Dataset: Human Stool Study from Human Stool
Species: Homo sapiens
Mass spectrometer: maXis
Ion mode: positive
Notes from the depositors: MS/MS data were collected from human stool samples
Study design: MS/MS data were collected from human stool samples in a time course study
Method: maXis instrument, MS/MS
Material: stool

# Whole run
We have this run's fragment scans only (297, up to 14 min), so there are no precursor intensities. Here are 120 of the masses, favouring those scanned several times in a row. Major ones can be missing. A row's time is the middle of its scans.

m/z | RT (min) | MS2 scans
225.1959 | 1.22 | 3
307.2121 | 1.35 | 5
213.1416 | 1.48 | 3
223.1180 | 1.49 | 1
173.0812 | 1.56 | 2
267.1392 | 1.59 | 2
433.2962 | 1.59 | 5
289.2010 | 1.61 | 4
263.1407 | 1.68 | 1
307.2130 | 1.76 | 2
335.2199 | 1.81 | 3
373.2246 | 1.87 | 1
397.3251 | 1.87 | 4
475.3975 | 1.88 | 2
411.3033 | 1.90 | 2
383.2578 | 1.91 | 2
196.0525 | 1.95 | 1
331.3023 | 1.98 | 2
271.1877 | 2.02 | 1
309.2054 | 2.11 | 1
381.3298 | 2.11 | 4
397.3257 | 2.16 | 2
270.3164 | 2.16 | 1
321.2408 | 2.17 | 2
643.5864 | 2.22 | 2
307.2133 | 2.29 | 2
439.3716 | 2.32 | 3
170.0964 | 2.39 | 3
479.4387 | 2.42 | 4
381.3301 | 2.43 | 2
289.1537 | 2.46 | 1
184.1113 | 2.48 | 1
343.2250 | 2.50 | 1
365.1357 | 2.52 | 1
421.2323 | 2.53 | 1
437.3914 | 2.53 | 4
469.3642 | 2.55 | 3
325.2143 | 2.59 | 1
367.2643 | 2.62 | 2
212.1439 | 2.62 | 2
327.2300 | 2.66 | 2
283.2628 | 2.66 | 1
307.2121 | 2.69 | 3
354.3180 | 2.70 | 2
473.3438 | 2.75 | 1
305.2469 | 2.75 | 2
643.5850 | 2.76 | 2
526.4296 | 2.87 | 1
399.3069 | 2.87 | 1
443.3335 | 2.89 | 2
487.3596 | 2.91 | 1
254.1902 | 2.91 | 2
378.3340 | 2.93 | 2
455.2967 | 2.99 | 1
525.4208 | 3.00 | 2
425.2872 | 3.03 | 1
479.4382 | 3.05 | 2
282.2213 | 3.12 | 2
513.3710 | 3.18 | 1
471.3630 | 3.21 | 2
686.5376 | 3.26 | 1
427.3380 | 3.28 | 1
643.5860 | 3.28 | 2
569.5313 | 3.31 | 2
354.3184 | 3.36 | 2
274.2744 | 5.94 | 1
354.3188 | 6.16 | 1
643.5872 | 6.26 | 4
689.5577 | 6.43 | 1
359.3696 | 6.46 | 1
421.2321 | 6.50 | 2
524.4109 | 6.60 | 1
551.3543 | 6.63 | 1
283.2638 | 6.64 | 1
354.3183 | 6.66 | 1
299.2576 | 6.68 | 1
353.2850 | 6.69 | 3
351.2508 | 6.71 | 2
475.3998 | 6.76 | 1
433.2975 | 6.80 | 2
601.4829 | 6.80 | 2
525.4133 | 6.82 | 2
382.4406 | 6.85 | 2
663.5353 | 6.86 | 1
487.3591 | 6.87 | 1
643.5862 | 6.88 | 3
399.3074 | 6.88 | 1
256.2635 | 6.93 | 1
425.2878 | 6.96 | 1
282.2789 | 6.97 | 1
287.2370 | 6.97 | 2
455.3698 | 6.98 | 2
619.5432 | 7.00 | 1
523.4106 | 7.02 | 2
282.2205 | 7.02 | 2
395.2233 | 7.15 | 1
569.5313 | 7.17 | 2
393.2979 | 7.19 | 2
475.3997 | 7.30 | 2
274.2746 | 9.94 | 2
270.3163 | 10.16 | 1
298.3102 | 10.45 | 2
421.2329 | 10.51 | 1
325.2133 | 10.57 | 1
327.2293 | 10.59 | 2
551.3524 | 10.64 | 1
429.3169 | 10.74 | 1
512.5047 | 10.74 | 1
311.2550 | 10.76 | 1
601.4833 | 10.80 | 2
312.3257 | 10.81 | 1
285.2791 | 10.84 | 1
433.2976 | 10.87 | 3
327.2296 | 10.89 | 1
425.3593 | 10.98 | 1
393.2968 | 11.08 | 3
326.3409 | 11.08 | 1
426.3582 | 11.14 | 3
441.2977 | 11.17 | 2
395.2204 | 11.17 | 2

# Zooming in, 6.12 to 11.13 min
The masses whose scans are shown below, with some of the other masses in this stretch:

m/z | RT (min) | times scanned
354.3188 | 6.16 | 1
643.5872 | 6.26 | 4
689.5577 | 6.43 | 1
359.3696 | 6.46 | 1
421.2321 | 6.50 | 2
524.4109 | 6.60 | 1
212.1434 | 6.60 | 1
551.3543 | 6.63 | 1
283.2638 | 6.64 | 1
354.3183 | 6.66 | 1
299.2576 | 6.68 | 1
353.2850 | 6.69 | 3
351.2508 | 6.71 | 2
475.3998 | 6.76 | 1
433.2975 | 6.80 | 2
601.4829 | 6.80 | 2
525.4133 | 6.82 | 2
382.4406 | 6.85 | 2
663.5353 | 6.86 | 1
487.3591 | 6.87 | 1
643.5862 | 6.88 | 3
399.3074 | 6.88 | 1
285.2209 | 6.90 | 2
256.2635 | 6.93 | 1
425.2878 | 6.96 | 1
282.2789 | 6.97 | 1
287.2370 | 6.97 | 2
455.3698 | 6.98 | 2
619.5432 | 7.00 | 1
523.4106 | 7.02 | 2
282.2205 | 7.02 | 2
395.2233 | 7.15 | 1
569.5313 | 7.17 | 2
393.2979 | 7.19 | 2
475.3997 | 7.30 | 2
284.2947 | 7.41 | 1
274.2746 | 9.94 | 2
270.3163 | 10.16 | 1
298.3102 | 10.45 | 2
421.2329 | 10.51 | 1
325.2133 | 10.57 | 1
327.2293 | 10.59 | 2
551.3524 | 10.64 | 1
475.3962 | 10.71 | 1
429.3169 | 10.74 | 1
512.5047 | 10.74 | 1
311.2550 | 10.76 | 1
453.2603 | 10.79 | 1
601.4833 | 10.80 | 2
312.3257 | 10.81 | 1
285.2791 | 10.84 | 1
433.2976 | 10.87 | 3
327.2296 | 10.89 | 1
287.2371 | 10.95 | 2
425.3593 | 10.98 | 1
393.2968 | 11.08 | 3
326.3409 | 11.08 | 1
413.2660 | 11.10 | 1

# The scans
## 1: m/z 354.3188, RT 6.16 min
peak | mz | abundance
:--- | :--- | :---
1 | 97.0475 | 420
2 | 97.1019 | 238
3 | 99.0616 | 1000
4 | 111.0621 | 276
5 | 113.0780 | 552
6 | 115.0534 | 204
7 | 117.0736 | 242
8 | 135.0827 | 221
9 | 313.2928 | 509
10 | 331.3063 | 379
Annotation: Fragments with one fitting formula: 97.1019 C7H13+.

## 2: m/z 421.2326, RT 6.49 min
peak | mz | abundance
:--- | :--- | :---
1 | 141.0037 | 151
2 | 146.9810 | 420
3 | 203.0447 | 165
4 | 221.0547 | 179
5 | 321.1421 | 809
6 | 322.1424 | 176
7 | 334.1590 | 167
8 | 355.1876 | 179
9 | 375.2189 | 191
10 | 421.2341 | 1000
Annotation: Tentatively Tri(butoxyethyl)phosphate, CCCCOCCOP(=O)(OCCOCCCC)OCCOCCCC (C18H39O7P, [M+Na]+).

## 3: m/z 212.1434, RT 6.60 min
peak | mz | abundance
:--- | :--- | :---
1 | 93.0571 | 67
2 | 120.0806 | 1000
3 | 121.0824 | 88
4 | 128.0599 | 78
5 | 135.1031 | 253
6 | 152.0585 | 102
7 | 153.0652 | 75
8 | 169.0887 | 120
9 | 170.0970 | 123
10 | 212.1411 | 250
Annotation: Ion C15H18N+, likely [M+H]+ of C15H17N; structure open.
Peak formulas, by exact mass: m/z 120.0806 C8H10N+ (loss of C7H8); m/z 170.0970 C12H12N+ (loss of C3H6); m/z 212.1411 C15H18N+ (precursor)

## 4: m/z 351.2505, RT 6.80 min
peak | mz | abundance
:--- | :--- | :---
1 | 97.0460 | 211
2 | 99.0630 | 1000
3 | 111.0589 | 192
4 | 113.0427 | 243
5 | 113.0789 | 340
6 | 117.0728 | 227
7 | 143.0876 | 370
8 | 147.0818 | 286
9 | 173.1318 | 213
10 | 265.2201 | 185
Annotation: Not annotated.

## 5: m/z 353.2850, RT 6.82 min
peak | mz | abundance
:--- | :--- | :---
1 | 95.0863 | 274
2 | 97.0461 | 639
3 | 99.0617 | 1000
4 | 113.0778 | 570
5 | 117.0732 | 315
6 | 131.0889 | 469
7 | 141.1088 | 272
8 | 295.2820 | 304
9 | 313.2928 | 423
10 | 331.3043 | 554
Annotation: Fragments with one fitting formula: 95.0863 C7H11+.

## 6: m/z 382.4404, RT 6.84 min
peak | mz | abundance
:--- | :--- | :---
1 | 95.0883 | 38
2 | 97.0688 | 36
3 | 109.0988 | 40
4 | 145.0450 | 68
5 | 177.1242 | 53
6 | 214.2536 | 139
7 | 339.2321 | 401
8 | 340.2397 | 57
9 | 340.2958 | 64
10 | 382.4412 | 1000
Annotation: Best ion formula, uncertain: C26H56N+.

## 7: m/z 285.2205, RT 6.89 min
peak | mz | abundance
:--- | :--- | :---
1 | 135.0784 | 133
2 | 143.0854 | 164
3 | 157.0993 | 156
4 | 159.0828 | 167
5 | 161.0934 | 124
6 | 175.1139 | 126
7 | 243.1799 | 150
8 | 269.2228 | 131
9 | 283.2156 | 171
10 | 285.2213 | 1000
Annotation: Best ion formula, uncertain: C20H29O+.

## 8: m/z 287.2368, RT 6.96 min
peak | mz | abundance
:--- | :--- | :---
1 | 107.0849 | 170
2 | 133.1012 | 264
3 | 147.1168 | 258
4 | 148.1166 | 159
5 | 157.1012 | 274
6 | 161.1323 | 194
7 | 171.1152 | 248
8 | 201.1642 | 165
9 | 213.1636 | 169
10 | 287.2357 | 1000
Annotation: The ion is C20H31O+.
Peak formulas, by exact mass: m/z 107.0849 C8H11+; m/z 133.1012 C10H13+; m/z 147.1168 C11H15+; m/z 157.1012 C12H13+; m/z 161.1323 C12H17+; m/z 171.1152 C13H15+; m/z 201.1642 C15H21+ (loss of C5H10O); m/z 213.1636 C16H21+ (loss of C4H10O); m/z 287.2357 C20H31O+ (precursor)

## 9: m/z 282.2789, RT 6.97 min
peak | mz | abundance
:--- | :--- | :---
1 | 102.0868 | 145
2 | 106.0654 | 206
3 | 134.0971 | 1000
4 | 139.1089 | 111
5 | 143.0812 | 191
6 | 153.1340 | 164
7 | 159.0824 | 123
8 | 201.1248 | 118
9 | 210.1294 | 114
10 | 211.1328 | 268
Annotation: Best ion formula, uncertain: C18H36NO+.

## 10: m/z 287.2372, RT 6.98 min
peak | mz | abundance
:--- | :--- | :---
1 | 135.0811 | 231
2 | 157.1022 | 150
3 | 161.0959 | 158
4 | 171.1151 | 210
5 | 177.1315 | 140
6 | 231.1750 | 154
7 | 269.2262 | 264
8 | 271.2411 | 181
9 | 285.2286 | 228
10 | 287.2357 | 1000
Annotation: The ion is C20H31O+.

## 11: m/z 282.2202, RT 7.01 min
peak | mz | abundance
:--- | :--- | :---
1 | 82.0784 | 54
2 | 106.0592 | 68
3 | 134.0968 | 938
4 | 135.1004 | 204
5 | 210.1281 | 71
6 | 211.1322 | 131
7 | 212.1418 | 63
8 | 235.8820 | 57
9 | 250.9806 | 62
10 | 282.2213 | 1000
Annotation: Ion C20H28N+, likely [M+H]+ of C20H27N; structure open. A better scan would help confirm this.
Peak formulas, by exact mass: m/z 134.0968 C9H12N+; m/z 210.1281 C15H16N+ (loss of C5H12); m/z 212.1418 C15H18N+ (loss of C5H10); m/z 282.2213 C20H28N+ (precursor)

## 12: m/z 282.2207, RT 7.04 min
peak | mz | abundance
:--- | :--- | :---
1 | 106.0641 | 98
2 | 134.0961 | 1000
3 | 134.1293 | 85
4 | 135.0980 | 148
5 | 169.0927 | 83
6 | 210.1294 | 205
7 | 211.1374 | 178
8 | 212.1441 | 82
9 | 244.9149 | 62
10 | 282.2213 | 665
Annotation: Ion C20H28N+, likely [M+H]+ of C20H27N; structure open.
Peak formulas, by exact mass: m/z 106.0641 C7H8N+; m/z 134.0961 C9H12N+; m/z 210.1294 C15H16N+ (loss of C5H12); m/z 212.1441 C15H18N+ (loss of C5H10); m/z 282.2213 C20H28N+ (precursor)

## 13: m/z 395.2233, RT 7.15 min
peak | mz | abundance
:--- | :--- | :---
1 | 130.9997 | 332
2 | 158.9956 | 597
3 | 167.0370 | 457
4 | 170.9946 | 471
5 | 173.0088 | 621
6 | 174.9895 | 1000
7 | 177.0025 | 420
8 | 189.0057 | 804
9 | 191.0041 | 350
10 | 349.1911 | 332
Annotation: Unknown.

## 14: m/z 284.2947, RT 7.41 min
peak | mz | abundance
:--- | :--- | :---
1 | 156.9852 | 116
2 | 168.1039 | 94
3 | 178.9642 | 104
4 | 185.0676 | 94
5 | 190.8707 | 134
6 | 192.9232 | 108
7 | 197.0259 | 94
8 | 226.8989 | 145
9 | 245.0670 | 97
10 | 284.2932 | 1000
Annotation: Best ion formula, uncertain: C18H38NO+.

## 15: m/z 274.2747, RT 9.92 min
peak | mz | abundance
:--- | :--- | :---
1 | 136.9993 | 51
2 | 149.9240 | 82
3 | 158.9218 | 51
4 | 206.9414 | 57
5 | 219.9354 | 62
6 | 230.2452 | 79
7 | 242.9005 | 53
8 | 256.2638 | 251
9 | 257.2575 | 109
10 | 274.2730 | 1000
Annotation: Best ion formula, uncertain: C16H36NO2+.

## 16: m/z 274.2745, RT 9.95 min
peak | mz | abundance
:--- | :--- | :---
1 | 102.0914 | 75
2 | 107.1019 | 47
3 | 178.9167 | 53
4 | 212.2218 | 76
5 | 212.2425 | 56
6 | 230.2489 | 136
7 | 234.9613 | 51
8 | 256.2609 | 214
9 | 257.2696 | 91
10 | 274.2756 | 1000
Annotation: Best ion formula, uncertain: C16H36NO2+.

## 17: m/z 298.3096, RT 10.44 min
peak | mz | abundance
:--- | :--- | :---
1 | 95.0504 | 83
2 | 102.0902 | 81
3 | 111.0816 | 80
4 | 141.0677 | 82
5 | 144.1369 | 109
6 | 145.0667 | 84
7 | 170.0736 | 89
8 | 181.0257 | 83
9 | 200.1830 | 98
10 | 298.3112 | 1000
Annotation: Best ion formula, uncertain: C19H40NO+.

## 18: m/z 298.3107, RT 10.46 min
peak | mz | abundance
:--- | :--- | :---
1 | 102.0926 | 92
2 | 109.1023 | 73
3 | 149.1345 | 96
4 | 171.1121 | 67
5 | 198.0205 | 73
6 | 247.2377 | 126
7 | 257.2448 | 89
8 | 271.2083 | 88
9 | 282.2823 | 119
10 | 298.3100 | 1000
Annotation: Best ion formula, uncertain: C19H40NO+.

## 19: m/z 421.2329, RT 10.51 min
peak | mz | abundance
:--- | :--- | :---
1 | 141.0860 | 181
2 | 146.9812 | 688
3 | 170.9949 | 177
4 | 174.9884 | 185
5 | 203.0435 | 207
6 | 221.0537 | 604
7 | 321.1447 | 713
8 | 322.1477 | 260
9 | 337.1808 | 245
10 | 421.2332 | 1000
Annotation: Likely Tri(butoxyethyl)phosphate, CCCCOCCOP(=O)(OCCOCCCC)OCCOCCCC (C18H39O7P, [M+Na]+).
Ranked candidates for C18H39O7P [M+Na]+: Tri(butoxyethyl)phosphate, CCCCOCCOP(=O)(OCCOCCCC)OCCOCCCC (0.77); tris[2-(2-methylpropoxy)ethyl] phosphate, CC(C)COCCOP(=O)(OCCOCC(C)C)OCCOCC(C)C (0.06); tris(6-hydroxyhexyl) phosphate, O=P(OCCCCCCO)(OCCCCCCO)OCCCCCCO (0.03); none of these (0.14)
Peak formulas, by exact mass: m/z 146.9812 C2H5NaO4P+; m/z 203.0435 C6H13NaO4P+; m/z 321.1447 C12H27NaO6P+; m/z 337.1808 C15H30O6P+; m/z 421.2332 C18H39NaO7P+ (precursor)

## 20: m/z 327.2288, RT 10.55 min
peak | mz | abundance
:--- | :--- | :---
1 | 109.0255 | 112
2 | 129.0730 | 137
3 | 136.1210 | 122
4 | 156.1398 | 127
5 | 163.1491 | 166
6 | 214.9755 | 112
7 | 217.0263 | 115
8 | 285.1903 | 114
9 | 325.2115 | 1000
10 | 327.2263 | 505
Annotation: Fragments with one fitting formula: 163.1491 C12H19+.

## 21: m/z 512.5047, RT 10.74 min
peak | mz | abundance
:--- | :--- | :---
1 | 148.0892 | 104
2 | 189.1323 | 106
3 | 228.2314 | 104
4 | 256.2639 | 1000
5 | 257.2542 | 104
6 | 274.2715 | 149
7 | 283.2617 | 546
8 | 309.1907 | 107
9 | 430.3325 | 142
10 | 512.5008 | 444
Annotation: Best ion formula, uncertain: C32H66NO3+.
Peak formulas, by exact mass: m/z 228.2314 C14H30NO+; m/z 256.2639 C16H34NO+; m/z 274.2715 C16H36NO2+; m/z 283.2617 C18H35O2+; m/z 512.5008 C32H66NO3+ (precursor)

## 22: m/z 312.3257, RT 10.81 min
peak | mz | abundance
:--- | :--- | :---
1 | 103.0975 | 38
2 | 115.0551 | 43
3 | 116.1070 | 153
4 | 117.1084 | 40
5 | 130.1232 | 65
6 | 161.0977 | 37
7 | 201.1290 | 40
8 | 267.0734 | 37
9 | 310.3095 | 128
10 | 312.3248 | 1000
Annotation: Best ion formula, uncertain: C20H42NO+.

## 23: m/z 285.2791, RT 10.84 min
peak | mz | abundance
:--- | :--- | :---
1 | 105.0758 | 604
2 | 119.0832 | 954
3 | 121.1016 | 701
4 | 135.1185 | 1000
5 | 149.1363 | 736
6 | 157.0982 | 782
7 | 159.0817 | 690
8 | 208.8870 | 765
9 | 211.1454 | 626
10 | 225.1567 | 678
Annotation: Best ion formula, uncertain: C18H37O2+. Some main peaks are unassigned, so the spectrum may be mixed.

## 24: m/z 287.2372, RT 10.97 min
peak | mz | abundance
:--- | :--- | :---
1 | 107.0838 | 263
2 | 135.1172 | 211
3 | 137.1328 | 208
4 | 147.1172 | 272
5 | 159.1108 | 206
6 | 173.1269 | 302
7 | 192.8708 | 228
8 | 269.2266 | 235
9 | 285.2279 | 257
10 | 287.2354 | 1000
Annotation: Best ion formula, uncertain: C20H31O+. Some main peaks are unassigned, so the spectrum may be mixed.

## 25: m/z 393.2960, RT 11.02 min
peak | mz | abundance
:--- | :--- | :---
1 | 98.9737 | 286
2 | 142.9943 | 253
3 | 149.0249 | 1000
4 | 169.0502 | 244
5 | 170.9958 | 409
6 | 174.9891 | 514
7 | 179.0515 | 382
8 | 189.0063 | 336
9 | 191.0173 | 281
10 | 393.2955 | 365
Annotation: Not annotated.

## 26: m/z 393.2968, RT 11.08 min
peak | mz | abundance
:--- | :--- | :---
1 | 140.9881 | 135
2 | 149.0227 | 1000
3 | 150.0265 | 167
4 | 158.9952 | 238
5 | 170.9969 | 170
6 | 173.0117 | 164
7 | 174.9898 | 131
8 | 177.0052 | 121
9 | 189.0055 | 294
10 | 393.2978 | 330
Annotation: Best ion formula, uncertain: C22H42NaO4+. The call may need more than this one scan. Some main peaks are unassigned, so the spectrum may be mixed.

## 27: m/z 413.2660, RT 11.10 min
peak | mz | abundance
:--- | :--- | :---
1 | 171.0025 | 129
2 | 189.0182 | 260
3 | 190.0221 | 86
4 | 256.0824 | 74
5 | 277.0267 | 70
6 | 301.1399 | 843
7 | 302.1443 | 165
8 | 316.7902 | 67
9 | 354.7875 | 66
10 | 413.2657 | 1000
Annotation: [M+Na]+ of C24H38O4; a weak lead is Diisooctyl phthalate, CC(C)CCCCCOC(=O)c1ccccc1C(=O)OCCCCCC(C)C or something close to it. Likely class: Benzene and substituted derivatives.
Peak formulas, by exact mass: m/z 301.1399 C16H22NaO4+; m/z 413.2657 C24H38NaO4+ (precursor)

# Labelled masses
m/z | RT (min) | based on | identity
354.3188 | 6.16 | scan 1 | unknown
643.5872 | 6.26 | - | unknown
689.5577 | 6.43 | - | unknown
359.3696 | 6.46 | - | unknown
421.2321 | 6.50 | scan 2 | tentatively Tri(butoxyethyl)phosphate, C18H39O7P [M+Na]+, usually a lab contaminant
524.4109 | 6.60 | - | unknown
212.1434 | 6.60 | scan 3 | probably C15H17N [M+H]+
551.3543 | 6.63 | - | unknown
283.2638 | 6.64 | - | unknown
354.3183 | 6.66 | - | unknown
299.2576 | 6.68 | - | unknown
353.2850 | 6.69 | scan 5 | unknown
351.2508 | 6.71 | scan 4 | unknown
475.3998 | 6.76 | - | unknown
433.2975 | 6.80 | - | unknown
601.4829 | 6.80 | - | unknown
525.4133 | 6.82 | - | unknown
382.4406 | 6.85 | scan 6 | tentatively C26H56N+
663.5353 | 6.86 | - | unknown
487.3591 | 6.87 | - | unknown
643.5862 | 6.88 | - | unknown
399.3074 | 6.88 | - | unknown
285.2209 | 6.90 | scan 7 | tentatively C20H29O+
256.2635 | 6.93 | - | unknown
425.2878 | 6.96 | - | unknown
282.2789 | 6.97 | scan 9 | tentatively C18H36NO+
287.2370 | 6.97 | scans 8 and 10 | C20H31O+
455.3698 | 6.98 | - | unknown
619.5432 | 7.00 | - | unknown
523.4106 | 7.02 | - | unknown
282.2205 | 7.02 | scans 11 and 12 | probably C20H27N [M+H]+
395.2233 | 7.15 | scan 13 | unknown
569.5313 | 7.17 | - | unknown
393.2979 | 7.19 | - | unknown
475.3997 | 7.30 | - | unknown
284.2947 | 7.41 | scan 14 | tentatively C18H38NO+
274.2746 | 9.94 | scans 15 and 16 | tentatively C16H36NO2+
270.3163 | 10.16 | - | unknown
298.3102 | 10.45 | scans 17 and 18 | tentatively C19H40NO+
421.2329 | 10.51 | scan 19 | likely Tri(butoxyethyl)phosphate, C18H39O7P [M+Na]+, usually a lab contaminant
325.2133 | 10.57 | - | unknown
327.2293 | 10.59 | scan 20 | unknown
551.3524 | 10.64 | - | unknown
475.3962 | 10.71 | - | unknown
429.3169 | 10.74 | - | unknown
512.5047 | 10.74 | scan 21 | tentatively C32H66NO3+
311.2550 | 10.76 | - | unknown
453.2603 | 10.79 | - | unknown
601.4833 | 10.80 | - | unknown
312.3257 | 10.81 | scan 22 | tentatively C20H42NO+
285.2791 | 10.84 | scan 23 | tentatively C18H37O2+ (the spectrum may be mixed)
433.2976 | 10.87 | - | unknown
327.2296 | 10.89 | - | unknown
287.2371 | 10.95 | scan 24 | tentatively C20H31O+ (the spectrum may be mixed)
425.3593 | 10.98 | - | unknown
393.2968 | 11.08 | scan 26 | tentatively C22H42NaO4+ (the spectrum may be mixed)
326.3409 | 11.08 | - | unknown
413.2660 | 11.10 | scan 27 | tentatively Diisooctyl phthalate or an isomer, C24H38O4 [M+Na]+, usually a lab contaminant